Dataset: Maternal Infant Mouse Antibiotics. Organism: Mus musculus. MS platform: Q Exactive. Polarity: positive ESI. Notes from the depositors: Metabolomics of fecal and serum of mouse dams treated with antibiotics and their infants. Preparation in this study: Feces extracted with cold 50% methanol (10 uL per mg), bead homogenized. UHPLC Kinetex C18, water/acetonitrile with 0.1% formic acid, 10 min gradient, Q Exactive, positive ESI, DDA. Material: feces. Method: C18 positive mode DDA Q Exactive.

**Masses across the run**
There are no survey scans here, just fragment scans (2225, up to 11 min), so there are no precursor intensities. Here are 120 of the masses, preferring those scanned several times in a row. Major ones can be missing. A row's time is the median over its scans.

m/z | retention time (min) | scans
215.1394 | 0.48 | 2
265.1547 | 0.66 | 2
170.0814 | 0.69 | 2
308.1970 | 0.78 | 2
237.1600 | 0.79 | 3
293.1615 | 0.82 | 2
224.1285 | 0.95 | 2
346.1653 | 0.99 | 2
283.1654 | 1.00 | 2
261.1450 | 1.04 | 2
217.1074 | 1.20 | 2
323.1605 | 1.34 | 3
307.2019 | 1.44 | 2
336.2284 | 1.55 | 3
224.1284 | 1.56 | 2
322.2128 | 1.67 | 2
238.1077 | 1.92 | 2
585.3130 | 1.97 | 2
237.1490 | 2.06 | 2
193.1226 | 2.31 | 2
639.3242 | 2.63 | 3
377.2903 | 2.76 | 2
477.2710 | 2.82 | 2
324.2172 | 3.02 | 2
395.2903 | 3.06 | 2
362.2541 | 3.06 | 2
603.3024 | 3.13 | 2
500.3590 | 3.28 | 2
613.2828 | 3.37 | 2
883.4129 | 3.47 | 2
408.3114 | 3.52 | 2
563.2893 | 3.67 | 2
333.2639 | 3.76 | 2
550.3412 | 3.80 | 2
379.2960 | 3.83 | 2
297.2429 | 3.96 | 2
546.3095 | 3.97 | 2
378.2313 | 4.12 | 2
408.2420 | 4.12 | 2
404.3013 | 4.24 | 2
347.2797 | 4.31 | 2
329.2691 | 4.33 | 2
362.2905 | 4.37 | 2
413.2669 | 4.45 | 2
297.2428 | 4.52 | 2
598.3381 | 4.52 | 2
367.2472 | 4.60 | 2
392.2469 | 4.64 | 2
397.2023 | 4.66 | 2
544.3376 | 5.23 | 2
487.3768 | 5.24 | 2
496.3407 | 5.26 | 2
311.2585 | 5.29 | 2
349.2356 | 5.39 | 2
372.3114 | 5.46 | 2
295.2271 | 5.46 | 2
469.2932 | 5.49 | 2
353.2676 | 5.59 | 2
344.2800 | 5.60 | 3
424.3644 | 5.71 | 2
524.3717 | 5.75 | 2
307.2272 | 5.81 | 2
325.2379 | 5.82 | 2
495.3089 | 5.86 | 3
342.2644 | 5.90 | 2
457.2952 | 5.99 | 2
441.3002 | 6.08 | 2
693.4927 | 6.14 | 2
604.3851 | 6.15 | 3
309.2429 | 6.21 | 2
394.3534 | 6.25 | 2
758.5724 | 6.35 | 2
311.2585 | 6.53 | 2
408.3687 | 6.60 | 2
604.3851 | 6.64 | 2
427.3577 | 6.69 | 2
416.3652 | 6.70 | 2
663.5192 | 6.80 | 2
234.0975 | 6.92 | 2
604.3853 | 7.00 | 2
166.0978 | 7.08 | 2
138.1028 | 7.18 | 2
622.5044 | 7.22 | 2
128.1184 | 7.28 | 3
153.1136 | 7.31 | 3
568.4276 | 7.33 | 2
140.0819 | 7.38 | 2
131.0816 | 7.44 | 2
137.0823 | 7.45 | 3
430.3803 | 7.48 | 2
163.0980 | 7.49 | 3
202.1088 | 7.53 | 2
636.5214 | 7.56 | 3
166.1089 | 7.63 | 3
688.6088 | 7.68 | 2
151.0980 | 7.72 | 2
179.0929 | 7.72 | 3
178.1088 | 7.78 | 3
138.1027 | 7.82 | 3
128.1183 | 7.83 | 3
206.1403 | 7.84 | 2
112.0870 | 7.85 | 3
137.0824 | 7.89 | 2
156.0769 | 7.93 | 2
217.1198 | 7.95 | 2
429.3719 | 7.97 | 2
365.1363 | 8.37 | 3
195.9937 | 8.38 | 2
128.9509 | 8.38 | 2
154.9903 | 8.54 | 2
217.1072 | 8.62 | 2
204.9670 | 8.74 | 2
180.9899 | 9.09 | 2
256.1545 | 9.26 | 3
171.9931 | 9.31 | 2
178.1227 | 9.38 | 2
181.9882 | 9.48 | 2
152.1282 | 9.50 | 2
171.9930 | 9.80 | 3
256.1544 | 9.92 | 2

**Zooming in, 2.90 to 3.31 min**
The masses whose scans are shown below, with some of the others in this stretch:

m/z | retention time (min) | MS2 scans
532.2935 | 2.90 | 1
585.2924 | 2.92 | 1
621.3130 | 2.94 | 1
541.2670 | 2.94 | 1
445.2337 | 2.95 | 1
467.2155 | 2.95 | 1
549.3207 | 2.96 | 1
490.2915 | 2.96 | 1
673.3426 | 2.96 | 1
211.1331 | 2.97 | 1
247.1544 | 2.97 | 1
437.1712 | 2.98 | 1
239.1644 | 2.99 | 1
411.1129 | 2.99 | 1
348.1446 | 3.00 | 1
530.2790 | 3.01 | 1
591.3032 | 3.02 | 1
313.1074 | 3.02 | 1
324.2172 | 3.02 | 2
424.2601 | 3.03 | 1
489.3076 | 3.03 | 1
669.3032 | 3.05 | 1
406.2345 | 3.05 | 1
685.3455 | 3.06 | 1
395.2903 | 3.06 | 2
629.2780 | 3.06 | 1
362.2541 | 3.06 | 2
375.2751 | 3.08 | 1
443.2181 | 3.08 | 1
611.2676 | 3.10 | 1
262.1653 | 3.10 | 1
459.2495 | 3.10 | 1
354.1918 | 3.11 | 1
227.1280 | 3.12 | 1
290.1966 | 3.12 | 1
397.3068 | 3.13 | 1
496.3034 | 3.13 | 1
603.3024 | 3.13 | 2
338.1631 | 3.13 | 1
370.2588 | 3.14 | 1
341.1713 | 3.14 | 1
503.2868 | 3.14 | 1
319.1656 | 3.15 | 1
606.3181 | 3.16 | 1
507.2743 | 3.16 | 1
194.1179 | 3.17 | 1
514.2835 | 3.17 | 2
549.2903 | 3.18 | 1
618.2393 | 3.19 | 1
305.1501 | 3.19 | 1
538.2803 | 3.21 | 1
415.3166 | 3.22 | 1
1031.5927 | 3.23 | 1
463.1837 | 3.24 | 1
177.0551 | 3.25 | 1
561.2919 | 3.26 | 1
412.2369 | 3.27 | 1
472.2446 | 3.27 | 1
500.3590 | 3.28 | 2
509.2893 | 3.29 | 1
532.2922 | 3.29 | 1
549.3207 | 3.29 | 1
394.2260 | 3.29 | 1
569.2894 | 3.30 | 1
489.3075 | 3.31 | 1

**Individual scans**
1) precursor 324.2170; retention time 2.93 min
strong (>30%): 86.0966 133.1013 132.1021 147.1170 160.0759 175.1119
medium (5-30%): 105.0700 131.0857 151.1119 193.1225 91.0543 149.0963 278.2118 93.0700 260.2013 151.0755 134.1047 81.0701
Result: C18H29NO4, [M+H]+: JA-L-Ile or an isomer (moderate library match). CCC=CCC1C(=O)CCC1CC(=O)NC(C(=O)O)C(C)CC.
Peak assignments:
m/z 278.2118 C17H28NO2+ (loss of CH2O2)
m/z 260.2013 C17H26NO+ (loss of CH2O2 + H2O)
m/z 193.1225 C12H17O2+
m/z 175.1119 C12H15O+
m/z 151.1119 C10H15O+
m/z 149.0963 C10H13O+
m/z 147.1170 C11H15+
m/z 133.1013 C10H13+
m/z 132.1021 C6H14NO2+
m/z 131.0857 C10H11+
m/z 105.0700 C8H9+
m/z 93.0700 C7H9+
m/z 91.0543 C7H7+
m/z 86.0966 C5H12N+
m/z 81.0701 C6H9+

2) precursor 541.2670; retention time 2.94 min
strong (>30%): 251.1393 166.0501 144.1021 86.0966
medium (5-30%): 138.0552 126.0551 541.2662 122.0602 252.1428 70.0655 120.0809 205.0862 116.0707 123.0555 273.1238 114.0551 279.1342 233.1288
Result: By mass alone: 144.1021 C7H14NO2+, 138.0552 C7H8NO2+, 126.0551 C6H8NO2+, 123.0555 C6H7N2O+, 122.0602 C7H8NO+, 120.0809 C8H10N+, 116.0707 C5H10NO2+, 114.0551 C5H8NO2+, 86.0966 C5H12N+, 70.0655 C4H8N+.

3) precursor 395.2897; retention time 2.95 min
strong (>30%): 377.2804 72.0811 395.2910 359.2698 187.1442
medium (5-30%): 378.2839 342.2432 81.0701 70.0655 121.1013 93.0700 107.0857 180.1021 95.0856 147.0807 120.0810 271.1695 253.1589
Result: C22H39N2O4+; most likely C22H38N2O4 as [M+H]+. No structure assigned. (p = 0.93).
Peak assignments:
m/z 395.2910 C22H39N2O4+ precursor
m/z 377.2804 C22H37N2O3+ (loss of H2O)
m/z 359.2698 C22H35N2O2+ (loss of 2 H2O)
m/z 342.2432 C22H32NO2+ (loss of 2 H2O + NH3)
m/z 187.1442 C9H19N2O2+
m/z 180.1021 C10H14NO2+
m/z 147.0807 C10H11O+
m/z 120.0810 C8H10N+
m/z 107.0857 C8H11+
m/z 95.0856 C7H11+
m/z 93.0700 C7H9+
m/z 81.0701 C6H9+
m/z 72.0811 C4H10N+
m/z 70.0655 C4H8N+

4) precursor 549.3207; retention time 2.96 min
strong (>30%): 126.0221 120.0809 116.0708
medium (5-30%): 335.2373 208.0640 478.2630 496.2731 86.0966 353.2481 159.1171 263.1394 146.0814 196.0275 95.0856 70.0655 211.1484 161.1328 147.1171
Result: The ion is C26H49N2O8S+. Another ion of the same compound would help confirm this. (p = 0.90).
Peak assignments:
m/z 496.2731 C26H42NO6S+ (loss of 2 H2O + NH3)
m/z 478.2630 C26H40NO5S+
m/z 263.1394 C14H19N2O3+
m/z 211.1484 C16H19+
m/z 208.0640 C7H14NO4S+
m/z 196.0275 C5H10NO5S+
m/z 161.1328 C12H17+
m/z 159.1171 C12H15+
m/z 147.1171 C11H15+
m/z 146.0814 C6H12NO3+
m/z 126.0221 C2H8NO3S+
m/z 120.0809 C8H10N+
m/z 116.0708 C5H10NO2+
m/z 95.0856 C7H11+
m/z 86.0966 C5H12N+
m/z 70.0655 C4H8N+

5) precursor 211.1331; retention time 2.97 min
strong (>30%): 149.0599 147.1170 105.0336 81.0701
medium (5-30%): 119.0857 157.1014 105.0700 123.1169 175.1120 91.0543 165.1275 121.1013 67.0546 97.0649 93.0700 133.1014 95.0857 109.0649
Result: The ion is C12H19O3+. May be an in-source fragment. (p = 1.00).
Peak assignments:
m/z 175.1120 C12H15O+ (loss of 2 H2O)
m/z 165.1275 C11H17O+ (loss of CH2O2)
m/z 157.1014 C12H13+ (loss of 3 H2O)
m/z 149.0599 C9H9O2+
m/z 147.1170 C11H15+ (loss of CH2O2 + H2O)
m/z 133.1014 C10H13+ (loss of C2H6O3)
m/z 123.1169 C9H15+ (loss of C3H4O3)
m/z 119.0857 C9H11+ (loss of C3H8O3)
m/z 109.0649 C7H9O+
m/z 105.0700 C8H9+
m/z 105.0336 C7H5O+
m/z 97.0649 C6H9O+
m/z 95.0857 C7H11+
m/z 93.0700 C7H9+
m/z 91.0543 C7H7+
m/z 81.0701 C6H9+
m/z 67.0546 C5H7+

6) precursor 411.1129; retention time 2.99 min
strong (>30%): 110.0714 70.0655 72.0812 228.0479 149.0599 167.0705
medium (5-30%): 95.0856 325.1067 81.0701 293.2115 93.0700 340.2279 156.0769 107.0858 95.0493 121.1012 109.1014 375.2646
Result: Formula candidates: C20H19N4O4S+ 0.50. The first would be C20H18N4O4S as [M+H]+. Under C20H19N4O4S+: fragment formulas: 228.0479 C13H10NOS+, 167.0705 C9H11O3+, 156.0769 C6H10N3O2+, 149.0599 C9H9O2+, 110.0714 C5H8N3+, 109.1014 C8H13+, 107.0858 C8H11+, 95.0856 C7H11+, 95.0493 C6H7O+, 93.0700 C7H9+, 81.0701 C6H9+, 72.0812 C4H10N+, 70.0655 C4H8N+.

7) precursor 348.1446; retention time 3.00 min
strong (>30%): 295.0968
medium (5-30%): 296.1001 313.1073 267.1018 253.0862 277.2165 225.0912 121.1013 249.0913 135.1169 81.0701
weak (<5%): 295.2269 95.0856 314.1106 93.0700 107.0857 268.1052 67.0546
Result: C18H22NO6+; most likely C18H18O6 as [M+NH4]+. No structure assigned. (p = 0.97).
Peak assignments:
m/z 313.1073 C18H17O5+ (loss of H2O + NH3)
m/z 295.0968 C18H15O4+ (loss of 2 H2O + NH3)
m/z 267.1018 C17H15O3+
m/z 253.0862 C16H13O3+
m/z 249.0913 C17H13O2+
m/z 225.0912 C15H13O2+
m/z 135.1169 C10H15+
m/z 81.0701 C6H9+
Chance of each structure for C18H18O6 [M+NH4]+:
O=C(O)CCc1ccc(O)c(-c2cc(CCC(=O)O)ccc2O)c1, p=0.21
2,2-bis(3-hydroxyphenyl)hexanedioic acid, O=C(O)CCCC(C(=O)O)(c1cccc(O)c1)c1cccc(O)c1, p=0.05
not listed, p=0.74

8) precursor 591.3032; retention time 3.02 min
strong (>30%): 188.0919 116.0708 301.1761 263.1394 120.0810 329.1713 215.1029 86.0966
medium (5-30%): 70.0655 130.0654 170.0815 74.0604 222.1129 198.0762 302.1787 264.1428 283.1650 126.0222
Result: C29H43N4O9+; most likely C29H42N4O9 as [M+H]+. No structure assigned. (p = 0.92). Likely class: Carboxylic acids and derivatives.
Peak assignments:
m/z 329.1713 C15H25N2O6+
m/z 301.1761 C14H25N2O5+
m/z 283.1650 C14H23N2O4+
m/z 263.1394 C14H19N2O3+
m/z 222.1129 C12H16NO3+
m/z 215.1029 C9H15N2O4+
m/z 198.0762 C9H12NO4+
m/z 188.0919 C8H14NO4+
m/z 170.0815 C8H12NO3+
m/z 130.0654 C9H8N+
m/z 120.0810 C8H10N+
m/z 116.0708 C5H10NO2+
m/z 86.0966 C5H12N+
m/z 74.0604 C3H8NO+
m/z 70.0655 C4H8N+

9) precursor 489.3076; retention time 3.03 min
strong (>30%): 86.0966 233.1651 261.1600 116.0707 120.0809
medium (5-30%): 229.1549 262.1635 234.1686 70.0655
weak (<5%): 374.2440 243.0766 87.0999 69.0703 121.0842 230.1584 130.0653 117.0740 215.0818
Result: C26H41N4O5+; most likely C26H40N4O5 as [M+H]+. No structure assigned. (p = 0.98).
Peak assignments:
m/z 374.2440 C21H32N3O3+
m/z 261.1600 C15H21N2O2+
m/z 243.0766 C13H11N2O3+
m/z 233.1651 C14H21N2O+
m/z 229.1549 C11H21N2O3+
m/z 120.0809 C8H10N+
m/z 116.0707 C5H10NO2+
m/z 86.0966 C5H12N+
m/z 70.0655 C4H8N+
Chance of each structure for C26H40N4O5 [M+H]+:
CCC(C)C(N)C(=O)NC(Cc1ccccc1)C(=O)NC(C(=O)N1CCCC1C(=O)O)C(C)CC (in silico), p=0.09
CCC(C)C(N)C(=O)NC(Cc1ccccc1)C(=O)NC(CC(C)C)C(=O)N1CCCC1C(=O)O (in silico), p=0.03
CCC(C)C(NC(=O)C(Cc1ccccc1)NC(=O)C(N)CC(C)C)C(=O)N1CCCC1C(=O)O (in silico), p=0.03
not listed, p=0.85

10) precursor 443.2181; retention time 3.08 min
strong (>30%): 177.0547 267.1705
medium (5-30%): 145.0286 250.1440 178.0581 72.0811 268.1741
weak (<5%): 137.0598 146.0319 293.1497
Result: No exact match. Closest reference: Diferuloyl putrescine, COc1cc(C=CC(=O)NCCCCNC(=O)C=Cc2ccc(O)c(OC)c2)ccc1O ([M+H]+ 441.2020), shifted by +2.0157 (+H2). (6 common, 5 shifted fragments) Formula C24H30N2O6, [M+H]+. Reads as two more hydrogens (a reduced form). The formula is firmer than the structure.
Peak assignments:
m/z 293.1497 C15H21N2O4+
m/z 267.1705 C14H23N2O3+
m/z 250.1440 C14H20NO3+
m/z 177.0547 C10H9O3+
m/z 145.0286 C9H5O2+

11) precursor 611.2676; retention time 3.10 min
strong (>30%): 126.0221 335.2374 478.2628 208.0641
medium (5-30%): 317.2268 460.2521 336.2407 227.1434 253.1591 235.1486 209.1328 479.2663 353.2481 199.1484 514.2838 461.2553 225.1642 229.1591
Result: C26H47N2O10S2+; most likely C26H43NO10S2 as [M+NH4]+. No structure assigned. (p = 0.83).
Peak assignments:
m/z 514.2838 C26H44NO7S+ (loss of H3NO3S)
m/z 229.1591 C16H21O+
m/z 227.1434 C16H19O+
m/z 225.1642 C17H21+
m/z 208.0641 C7H14NO4S+
m/z 199.1484 C15H19+
m/z 126.0221 C2H8NO3S+

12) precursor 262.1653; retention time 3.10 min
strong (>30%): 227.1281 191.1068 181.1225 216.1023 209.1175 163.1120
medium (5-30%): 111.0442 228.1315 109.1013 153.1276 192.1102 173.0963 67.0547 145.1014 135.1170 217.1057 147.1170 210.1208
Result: C12H24NO5+; most likely C12H20O5 as [M+NH4]+. No structure assigned. (p = 0.99).
Peak assignments:
m/z 227.1281 C12H19O4+ (loss of H2O + NH3)
m/z 209.1175 C12H17O3+ (loss of 2 H2O + NH3)
m/z 191.1068 C12H15O2+
m/z 181.1225 C11H17O2+
m/z 173.0963 C12H13O+
m/z 163.1120 C11H15O+
m/z 153.1276 C10H17O+
m/z 147.1170 C11H15+
m/z 145.1014 C11H13+
m/z 135.1170 C10H15+
m/z 111.0442 C6H7O2+
m/z 109.1013 C8H13+
m/z 67.0547 C5H7+

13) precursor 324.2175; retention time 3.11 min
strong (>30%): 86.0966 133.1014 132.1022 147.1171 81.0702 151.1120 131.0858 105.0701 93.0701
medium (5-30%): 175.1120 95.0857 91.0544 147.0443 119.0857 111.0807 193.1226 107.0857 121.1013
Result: The ion is C18H30NO4+. (p = 1.00).
Peak assignments:
m/z 193.1226 C12H17O2+
m/z 175.1120 C12H15O+
m/z 151.1120 C10H15O+
m/z 147.1171 C11H15+
m/z 147.0443 C9H7O2+
m/z 133.1014 C10H13+
m/z 132.1022 C6H14NO2+
m/z 131.0858 C10H11+
m/z 119.0857 C9H11+
m/z 111.0807 C7H11O+
m/z 107.0857 C8H11+
m/z 105.0701 C8H9+
m/z 95.0857 C7H11+
m/z 93.0701 C7H9+
m/z 91.0544 C7H7+
m/z 86.0966 C5H12N+
m/z 81.0702 C6H9+

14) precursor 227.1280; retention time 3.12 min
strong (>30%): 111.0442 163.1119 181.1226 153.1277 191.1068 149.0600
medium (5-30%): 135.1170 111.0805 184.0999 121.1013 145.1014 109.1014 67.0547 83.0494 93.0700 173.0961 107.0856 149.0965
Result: Appears at about the same time as scan 12, and the two masses fit one molecule, C12H20O5, as [M+NH4]+ there and [M+H-H2O]+ here. So this ion is probably C12H19O4+.
Peak assignments:
m/z 191.1068 C12H15O2+ (loss of 2 H2O)
m/z 181.1226 C11H17O2+ (loss of CH2O2)
m/z 173.0961 C12H13O+ (loss of 3 H2O)
m/z 163.1119 C11H15O+ (loss of CH2O2 + H2O)
m/z 153.1277 C10H17O+ (loss of C2H2O3)
m/z 149.0965 C10H13O+ (loss of C2H6O3)
m/z 149.0600 C9H9O2+
m/z 145.1014 C11H13+
m/z 135.1170 C10H15+ (loss of C2H4O4)
m/z 111.0805 C7H11O+
m/z 111.0442 C6H7O2+
m/z 109.1014 C8H13+
m/z 107.0856 C8H11+
m/z 93.0700 C7H9+
m/z 83.0494 C5H7O+
m/z 67.0547 C5H7+

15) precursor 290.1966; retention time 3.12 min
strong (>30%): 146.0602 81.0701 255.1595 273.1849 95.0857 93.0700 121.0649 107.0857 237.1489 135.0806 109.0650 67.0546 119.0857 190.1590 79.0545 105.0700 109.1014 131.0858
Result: The ion is C14H28NO5+. (p = 0.99).
Peak assignments:
m/z 255.1595 C14H23O4+ (loss of H2O + NH3)
m/z 237.1489 C14H21O3+ (loss of 2 H2O + NH3)
m/z 190.1590 C13H20N+
m/z 135.0806 C9H11O+
m/z 131.0858 C10H11+
m/z 121.0649 C8H9O+
m/z 119.0857 C9H11+
m/z 109.1014 C8H13+
m/z 109.0650 C7H9O+
m/z 107.0857 C8H11+
m/z 105.0700 C8H9+
m/z 95.0857 C7H11+
m/z 93.0700 C7H9+
m/z 81.0701 C6H9+
m/z 79.0545 C6H7+
m/z 67.0546 C5H7+

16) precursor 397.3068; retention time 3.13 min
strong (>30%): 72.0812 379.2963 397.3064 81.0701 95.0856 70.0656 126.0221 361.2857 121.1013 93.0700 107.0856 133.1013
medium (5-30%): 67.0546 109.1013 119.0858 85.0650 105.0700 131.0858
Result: C22H41N2O4+; most likely C22H40N2O4 as [M+H]+. No structure assigned. (p = 0.81).
Peak assignments:
m/z 397.3064 C22H41N2O4+ precursor
m/z 379.2963 C22H39N2O3+ (loss of H2O)
m/z 361.2857 C22H37N2O2+ (loss of 2 H2O)
m/z 133.1013 C10H13+
m/z 131.0858 C10H11+
m/z 119.0858 C9H11+
m/z 109.1013 C8H13+
m/z 107.0856 C8H11+
m/z 105.0700 C8H9+
m/z 95.0856 C7H11+
m/z 93.0700 C7H9+
m/z 85.0650 C5H9O+
m/z 81.0701 C6H9+
m/z 72.0812 C4H10N+
m/z 70.0656 C4H8N+
m/z 67.0546 C5H7+

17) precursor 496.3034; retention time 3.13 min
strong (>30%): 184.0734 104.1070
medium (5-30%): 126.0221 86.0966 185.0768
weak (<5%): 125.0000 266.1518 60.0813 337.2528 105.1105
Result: C23H47NO8P+; most likely C23H46NO8P as [M+H]+. No structure assigned. (p = 0.96).
Peak assignments:
m/z 184.0734 C5H15NO4P+
m/z 125.0000 C2H6O4P+
m/z 104.1070 C5H14NO+
m/z 86.0966 C5H12N+

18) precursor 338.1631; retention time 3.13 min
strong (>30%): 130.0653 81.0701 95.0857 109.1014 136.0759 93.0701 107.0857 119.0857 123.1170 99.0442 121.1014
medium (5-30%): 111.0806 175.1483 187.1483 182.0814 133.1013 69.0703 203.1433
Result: Formula candidates: C17H25ClN3O2+ 0.43; C14H28NO6S+ 0.20. By mass alone: 136.0759 C8H10NO+, 133.1013 C10H13+, 130.0653 C9H8N+, 123.1170 C9H15+, 119.0857 C9H11+, 111.0806 C7H11O+, 109.1014 C8H13+, 107.0857 C8H11+, 99.0442 C5H7O2+, 95.0857 C7H11+, 93.0701 C7H9+, 81.0701 C6H9+, 69.0703 C5H9+.

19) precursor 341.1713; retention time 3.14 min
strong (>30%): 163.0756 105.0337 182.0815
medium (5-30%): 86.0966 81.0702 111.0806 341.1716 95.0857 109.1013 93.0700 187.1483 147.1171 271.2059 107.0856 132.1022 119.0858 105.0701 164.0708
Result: Level 4: C16H24N2O6 | [M+H]+.
Peak assignments:
m/z 341.1716 C16H25N2O6+ precursor
m/z 187.1483 C14H19+
m/z 182.0815 C9H12NO3+
m/z 164.0708 C9H10NO2+
m/z 163.0756 C10H11O2+
m/z 147.1171 C11H15+
m/z 132.1022 C6H14NO2+
m/z 119.0858 C9H11+
m/z 111.0806 C7H11O+
m/z 109.1013 C8H13+
m/z 107.0856 C8H11+
m/z 105.0701 C8H9+
m/z 105.0337 C7H5O+
m/z 95.0857 C7H11+
m/z 93.0700 C7H9+
m/z 86.0966 C5H12N+
m/z 81.0702 C6H9+

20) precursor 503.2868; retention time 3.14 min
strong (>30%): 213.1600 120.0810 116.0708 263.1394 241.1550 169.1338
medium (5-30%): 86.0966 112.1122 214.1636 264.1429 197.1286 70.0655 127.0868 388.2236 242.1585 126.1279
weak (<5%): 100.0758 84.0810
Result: The ion is C26H39N4O6+. (p = 0.96).
Peak assignments:
m/z 388.2236 C21H30N3O4+
m/z 263.1394 C14H19N2O3+
m/z 241.1550 C12H21N2O3+
m/z 213.1600 C11H21N2O2+
m/z 197.1286 C10H17N2O2+
m/z 169.1338 C9H17N2O+
m/z 127.0868 C6H11N2O+
m/z 126.1279 C8H16N+
m/z 120.0810 C8H10N+
m/z 116.0708 C5H10NO2+
m/z 112.1122 C7H14N+
m/z 100.0758 C5H10NO+
m/z 86.0966 C5H12N+
m/z 70.0655 C4H8N+

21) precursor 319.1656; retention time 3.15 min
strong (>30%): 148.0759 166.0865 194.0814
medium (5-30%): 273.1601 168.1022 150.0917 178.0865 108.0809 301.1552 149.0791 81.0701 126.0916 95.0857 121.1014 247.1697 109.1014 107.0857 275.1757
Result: C17H23N2O4+; most likely C17H22N2O4 as [M+H]+. No structure assigned. (p = 0.88).
Peak assignments:
m/z 301.1552 C17H21N2O3+ (loss of H2O)
m/z 275.1757 C16H23N2O2+ (loss of CO2)
m/z 273.1601 C16H21N2O2+ (loss of CH2O2)
m/z 247.1697 C16H23O2+ (loss of CN2O2)
m/z 194.0814 C10H12NO3+
m/z 178.0865 C10H12NO2+
m/z 168.1022 C9H14NO2+
m/z 166.0865 C9H12NO2+
m/z 150.0917 C9H12NO+
m/z 148.0759 C9H10NO+
m/z 126.0916 C7H12NO+
m/z 109.1014 C8H13+
m/z 108.0809 C7H10N+
m/z 107.0857 C8H11+
m/z 95.0857 C7H11+
m/z 81.0701 C6H9+

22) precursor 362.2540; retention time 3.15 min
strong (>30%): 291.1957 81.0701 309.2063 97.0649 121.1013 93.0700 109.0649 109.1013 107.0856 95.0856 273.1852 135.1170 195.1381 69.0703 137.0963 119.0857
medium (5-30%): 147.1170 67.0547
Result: The ion is C18H36NO6+. (p = 1.00).
Peak assignments:
m/z 309.2063 C18H29O4+ (loss of 2 H2O + NH3)
m/z 291.1957 C18H27O3+
m/z 273.1852 C18H25O2+
m/z 195.1381 C12H19O2+
m/z 147.1170 C11H15+
m/z 137.0963 C9H13O+
m/z 135.1170 C10H15+
m/z 119.0857 C9H11+
m/z 109.1013 C8H13+
m/z 109.0649 C7H9O+
m/z 107.0856 C8H11+
m/z 97.0649 C6H9O+
m/z 95.0856 C7H11+
m/z 93.0700 C7H9+
m/z 81.0701 C6H9+
m/z 69.0703 C5H9+
m/z 67.0547 C5H7+

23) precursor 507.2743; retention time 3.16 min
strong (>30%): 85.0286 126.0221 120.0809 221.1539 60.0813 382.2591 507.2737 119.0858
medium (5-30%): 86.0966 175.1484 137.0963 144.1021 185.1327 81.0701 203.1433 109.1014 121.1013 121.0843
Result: Best ion formula, uncertain: C23H43N2O8S+. (p = 0.52).
Peak assignments:
m/z 507.2737 C23H43N2O8S+ precursor
m/z 382.2591 C21H36NO5+
m/z 221.1539 C14H21O2+
m/z 203.1433 C14H19O+
m/z 185.1327 C14H17+
m/z 175.1484 C13H19+
m/z 144.1021 C7H14NO2+
m/z 137.0963 C9H13O+
m/z 126.0221 C2H8NO3S+
m/z 120.0809 C8H10N+
m/z 119.0858 C9H11+
m/z 109.1014 C8H13+
m/z 86.0966 C5H12N+
m/z 85.0286 C4H5O2+
m/z 81.0701 C6H9+
m/z 60.0813 C3H10N+

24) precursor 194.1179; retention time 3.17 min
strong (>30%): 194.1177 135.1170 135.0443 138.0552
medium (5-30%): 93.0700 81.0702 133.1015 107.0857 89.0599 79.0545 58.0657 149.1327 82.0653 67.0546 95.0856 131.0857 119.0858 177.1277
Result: C11H16NO2+; most likely C11H15NO2 as [M+H]+. No structure assigned. (p = 0.85).
Peak assignments:
m/z 194.1177 C11H16NO2+ precursor
m/z 138.0552 C7H8NO2+ (loss of C4H8)
m/z 135.1170 C10H15+ (loss of CHNO2)
m/z 135.0443 C8H7O2+ (loss of C3H9N)
m/z 133.1015 C10H13+ (loss of CH3NO2)
m/z 131.0857 C10H11+ (loss of CH5NO2)
m/z 119.0858 C9H11+ (loss of C2H5NO2)
m/z 107.0857 C8H11+ (loss of C3H5NO2)
m/z 95.0856 C7H11+ (loss of C4H5NO2)
m/z 93.0700 C7H9+
m/z 82.0653 C5H8N+
m/z 81.0702 C6H9+
m/z 79.0545 C6H7+
m/z 67.0546 C5H7+
m/z 58.0657 C3H8N+
Chance of each structure for C11H15NO2 [M+H]+:
Butyl 4-aminobenzoate, CCCCOC(=O)c1ccc(N)cc1, p=0.15
not listed, p=0.85

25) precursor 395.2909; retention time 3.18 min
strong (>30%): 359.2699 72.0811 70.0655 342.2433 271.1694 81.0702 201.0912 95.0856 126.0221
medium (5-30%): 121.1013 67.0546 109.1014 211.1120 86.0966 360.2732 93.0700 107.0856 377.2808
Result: C22H39N2O4+; most likely C22H38N2O4 as [M+H]+. No structure assigned. (p = 0.73).
Peak assignments:
m/z 377.2808 C22H37N2O3+ (loss of H2O)
m/z 359.2699 C22H35N2O2+ (loss of 2 H2O)
m/z 342.2433 C22H32NO2+ (loss of 2 H2O + NH3)
m/z 211.1120 C15H15O+
m/z 201.0912 C13H13O2+
m/z 109.1014 C8H13+
m/z 107.0856 C8H11+
m/z 95.0856 C7H11+
m/z 93.0700 C7H9+
m/z 86.0966 C5H12N+
m/z 81.0702 C6H9+
m/z 72.0811 C4H10N+
m/z 70.0655 C4H8N+
m/z 67.0546 C5H7+

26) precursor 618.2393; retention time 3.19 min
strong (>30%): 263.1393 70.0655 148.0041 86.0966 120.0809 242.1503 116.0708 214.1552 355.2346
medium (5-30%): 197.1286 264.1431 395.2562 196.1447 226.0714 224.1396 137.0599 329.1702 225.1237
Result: C26H45NNaO10S2+; most likely C26H45NO10S2 as [M+Na]+. No structure assigned. A better scan would help confirm this. (p = 0.88).
Peak assignments:
m/z 137.0599 C8H9O2+
m/z 120.0809 C8H10N+
m/z 116.0708 C5H10NO2+
m/z 86.0966 C5H12N+
m/z 70.0655 C4H8N+
Chance of each structure for C26H45NO10S2 [M+Na]+:
3-Sulfocholyltaurine, CC(CCC(=O)NCCS(=O)(=O)O)C1CCC2C3C(O)CC4CC(OS(=O)(=O)O)CCC4(C)C3CC(O)C12C, p=0.07
CC(CCC(=O)NCCS(=O)(=O)O)C1CCC2C3C(OS(=O)(=O)O)C(O)C4CC(O)CCC4(C)C3CCC12C, p=0.04
CC(CCC(=O)NCCS(=O)(=O)O)C1CCC2C3C(OS(=O)(=O)O)CC4CC(O)CCC4(C)C3CC(O)C12C, p=0.03
not listed, p=0.86

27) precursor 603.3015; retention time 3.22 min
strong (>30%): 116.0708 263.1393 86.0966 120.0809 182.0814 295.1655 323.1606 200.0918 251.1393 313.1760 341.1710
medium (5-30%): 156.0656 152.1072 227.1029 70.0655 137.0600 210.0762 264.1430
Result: C30H43N4O9+; most likely C30H42N4O9 as [M+H]+. No structure assigned. (p = 0.87).
Peak assignments:
m/z 341.1710 C16H25N2O6+
m/z 323.1606 C16H23N2O5+
m/z 313.1760 C15H25N2O5+
m/z 295.1655 C15H23N2O4+
m/z 263.1393 C14H19N2O3+
m/z 251.1393 C13H19N2O3+
m/z 227.1029 C10H15N2O4+
m/z 210.0762 C10H12NO4+
m/z 200.0918 C9H14NO4+
m/z 182.0814 C9H12NO3+
m/z 156.0656 C7H10NO3+
m/z 152.1072 C9H14NO+
m/z 137.0600 C8H9O2+
m/z 120.0809 C8H10N+
m/z 116.0708 C5H10NO2+
m/z 86.0966 C5H12N+
m/z 70.0655 C4H8N+

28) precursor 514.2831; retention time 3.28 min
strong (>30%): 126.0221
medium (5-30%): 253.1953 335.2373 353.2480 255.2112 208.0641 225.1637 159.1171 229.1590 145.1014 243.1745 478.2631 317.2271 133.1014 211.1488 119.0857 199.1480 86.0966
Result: C26H44NO7S+; most likely C26H43NO7S as [M+H]+. No structure assigned. (p = 0.77).
Peak assignments:
m/z 478.2631 C26H40NO5S+ (loss of 2 H2O)
m/z 353.2480 C24H33O2+
m/z 335.2373 C24H31O+
m/z 317.2271 C24H29+
m/z 255.2112 C19H27+
m/z 253.1953 C19H25+
m/z 243.1745 C17H23O+
m/z 229.1590 C16H21O+
m/z 225.1637 C17H21+
m/z 211.1488 C16H19+
m/z 208.0641 C7H14NO4S+
m/z 199.1480 C15H19+
m/z 159.1171 C12H15+
m/z 145.1014 C11H13+
m/z 133.1014 C10H13+
m/z 126.0221 C2H8NO3S+
m/z 119.0857 C9H11+
m/z 86.0966 C5H12N+
Chance of each structure for C26H43NO7S [M+H]+:
7-oxo-taurodeoxycholate, CC(CCC(=O)NCCS(=O)(=O)O)C1CCC2C3C(=O)CC4CC(O)CCC4(C)C3CC(O)C12C, p=0.11
CC(CCC(=O)NCCS(=O)(=O)O)C1CCC2C3C(=O)C(O)C4CC(O)CCC4(C)C3CCC12C (in silico), p=0.06
not listed, p=0.83

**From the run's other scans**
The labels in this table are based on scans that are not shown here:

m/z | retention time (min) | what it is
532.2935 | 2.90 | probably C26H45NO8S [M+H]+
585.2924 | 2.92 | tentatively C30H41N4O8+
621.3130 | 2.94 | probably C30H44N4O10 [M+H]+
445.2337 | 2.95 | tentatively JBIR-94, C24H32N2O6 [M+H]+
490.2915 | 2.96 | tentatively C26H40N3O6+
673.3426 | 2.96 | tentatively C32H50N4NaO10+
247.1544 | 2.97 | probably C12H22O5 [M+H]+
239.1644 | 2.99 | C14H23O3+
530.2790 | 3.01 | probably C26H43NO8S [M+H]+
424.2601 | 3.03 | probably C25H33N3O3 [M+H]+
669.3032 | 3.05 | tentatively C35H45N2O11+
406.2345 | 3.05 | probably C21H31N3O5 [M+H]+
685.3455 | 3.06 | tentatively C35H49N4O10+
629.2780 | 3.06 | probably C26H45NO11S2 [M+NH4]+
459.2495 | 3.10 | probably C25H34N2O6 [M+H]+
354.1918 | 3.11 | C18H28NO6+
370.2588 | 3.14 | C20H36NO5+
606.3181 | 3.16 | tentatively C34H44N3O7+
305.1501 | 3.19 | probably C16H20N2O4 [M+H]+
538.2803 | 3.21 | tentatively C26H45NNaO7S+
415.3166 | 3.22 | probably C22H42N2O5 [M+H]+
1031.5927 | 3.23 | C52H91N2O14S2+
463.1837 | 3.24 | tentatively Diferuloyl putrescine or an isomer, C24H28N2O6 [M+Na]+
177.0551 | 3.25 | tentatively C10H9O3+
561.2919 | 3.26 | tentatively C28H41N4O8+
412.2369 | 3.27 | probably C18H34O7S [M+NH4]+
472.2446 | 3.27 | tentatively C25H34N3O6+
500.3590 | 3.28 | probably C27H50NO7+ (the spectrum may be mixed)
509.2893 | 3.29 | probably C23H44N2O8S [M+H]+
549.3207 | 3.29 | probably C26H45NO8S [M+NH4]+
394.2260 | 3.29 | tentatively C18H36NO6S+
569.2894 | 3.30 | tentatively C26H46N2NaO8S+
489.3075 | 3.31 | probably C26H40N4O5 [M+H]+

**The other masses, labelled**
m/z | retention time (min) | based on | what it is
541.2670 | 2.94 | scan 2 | not assigned
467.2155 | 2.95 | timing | probably [M+Na]+ of the molecule that gives 445.2337 (tentatively JBIR-94)
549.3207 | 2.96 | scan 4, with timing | probably [M+NH4]+ of the molecule that gives 532.2935 (C26H45NO8S)
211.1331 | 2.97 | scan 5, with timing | probably [M+H-2H2O]+ of the molecule that gives 247.1544 (C12H22O5)
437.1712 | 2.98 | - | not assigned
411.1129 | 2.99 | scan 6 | not assigned
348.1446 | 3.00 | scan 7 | probably C18H18O6 [M+NH4]+
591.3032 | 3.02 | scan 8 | probably C29H42N4O9 [M+H]+
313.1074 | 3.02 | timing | probably [M+H-H2O]+ of the molecule that gives 348.1446 (C18H18O6)
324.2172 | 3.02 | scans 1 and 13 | tentatively JA-L-Ile or an isomer, C18H29NO4 [M+H]+
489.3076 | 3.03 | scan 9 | probably C26H40N4O5 [M+H]+
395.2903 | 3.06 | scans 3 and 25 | probably C22H38N2O4 [M+H]+
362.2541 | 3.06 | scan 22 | C18H36NO6+
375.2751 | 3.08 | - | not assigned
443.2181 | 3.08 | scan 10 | probably C24H30N2O6 [M+H]+
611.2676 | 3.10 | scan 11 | probably C26H43NO10S2 [M+NH4]+
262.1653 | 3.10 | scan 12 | probably C12H20O5 [M+NH4]+
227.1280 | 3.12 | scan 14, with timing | probably [M+H-H2O]+ of the molecule that gives 262.1653 (C12H20O5)
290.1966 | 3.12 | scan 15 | C14H28NO5+
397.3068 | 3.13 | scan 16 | probably C22H40N2O4 [M+H]+
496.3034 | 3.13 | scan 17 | probably C23H46NO8P [M+H]+
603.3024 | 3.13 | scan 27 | probably C30H42N4O9 [M+H]+
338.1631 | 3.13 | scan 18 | not assigned
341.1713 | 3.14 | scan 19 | probably C16H24N2O6 [M+H]+
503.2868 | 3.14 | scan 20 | C26H39N4O6+
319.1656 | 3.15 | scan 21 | probably C17H22N2O4 [M+H]+
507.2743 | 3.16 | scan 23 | tentatively C23H43N2O8S+
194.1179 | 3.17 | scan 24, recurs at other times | probably C11H15NO2 [M+H]+ (perhaps background, or a peak's tail)
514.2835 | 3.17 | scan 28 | probably C26H43NO7S [M+H]+
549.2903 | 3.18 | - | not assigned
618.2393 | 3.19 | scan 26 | probably C26H45NO10S2 [M+Na]+
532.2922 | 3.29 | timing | probably [M+H]+ of the molecule that gives 549.3207 (C26H45NO8S)

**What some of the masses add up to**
- At 2.90 min, 2 masses probably come from one molecule, C26H45NO8S: 532.2935 [M+H]+ and 549.3207 [M+NH4]+.
- At 2.95 min, 2 masses probably come from one molecule, tentatively JBIR-94 (C24H32N2O6): 445.2337 [M+H]+ and 467.2155 [M+Na]+.
- At 2.97 min, 2 masses probably come from one molecule, C12H22O5: 247.1544 [M+H]+ and 211.1331 [M+H-2H2O]+.
- At 3.00 min, 2 masses probably come from one molecule, C18H18O6: 348.1446 [M+NH4]+ and 313.1074 [M+H-H2O]+.
- At 3.10 min, 2 masses probably come from one molecule, C12H20O5: 262.1653 [M+NH4]+ and 227.1280 [M+H-H2O]+.
- At 3.29 min, 2 masses probably come from one molecule, C26H45NO8S: 549.3207 [M+NH4]+ and 532.2922 [M+H]+.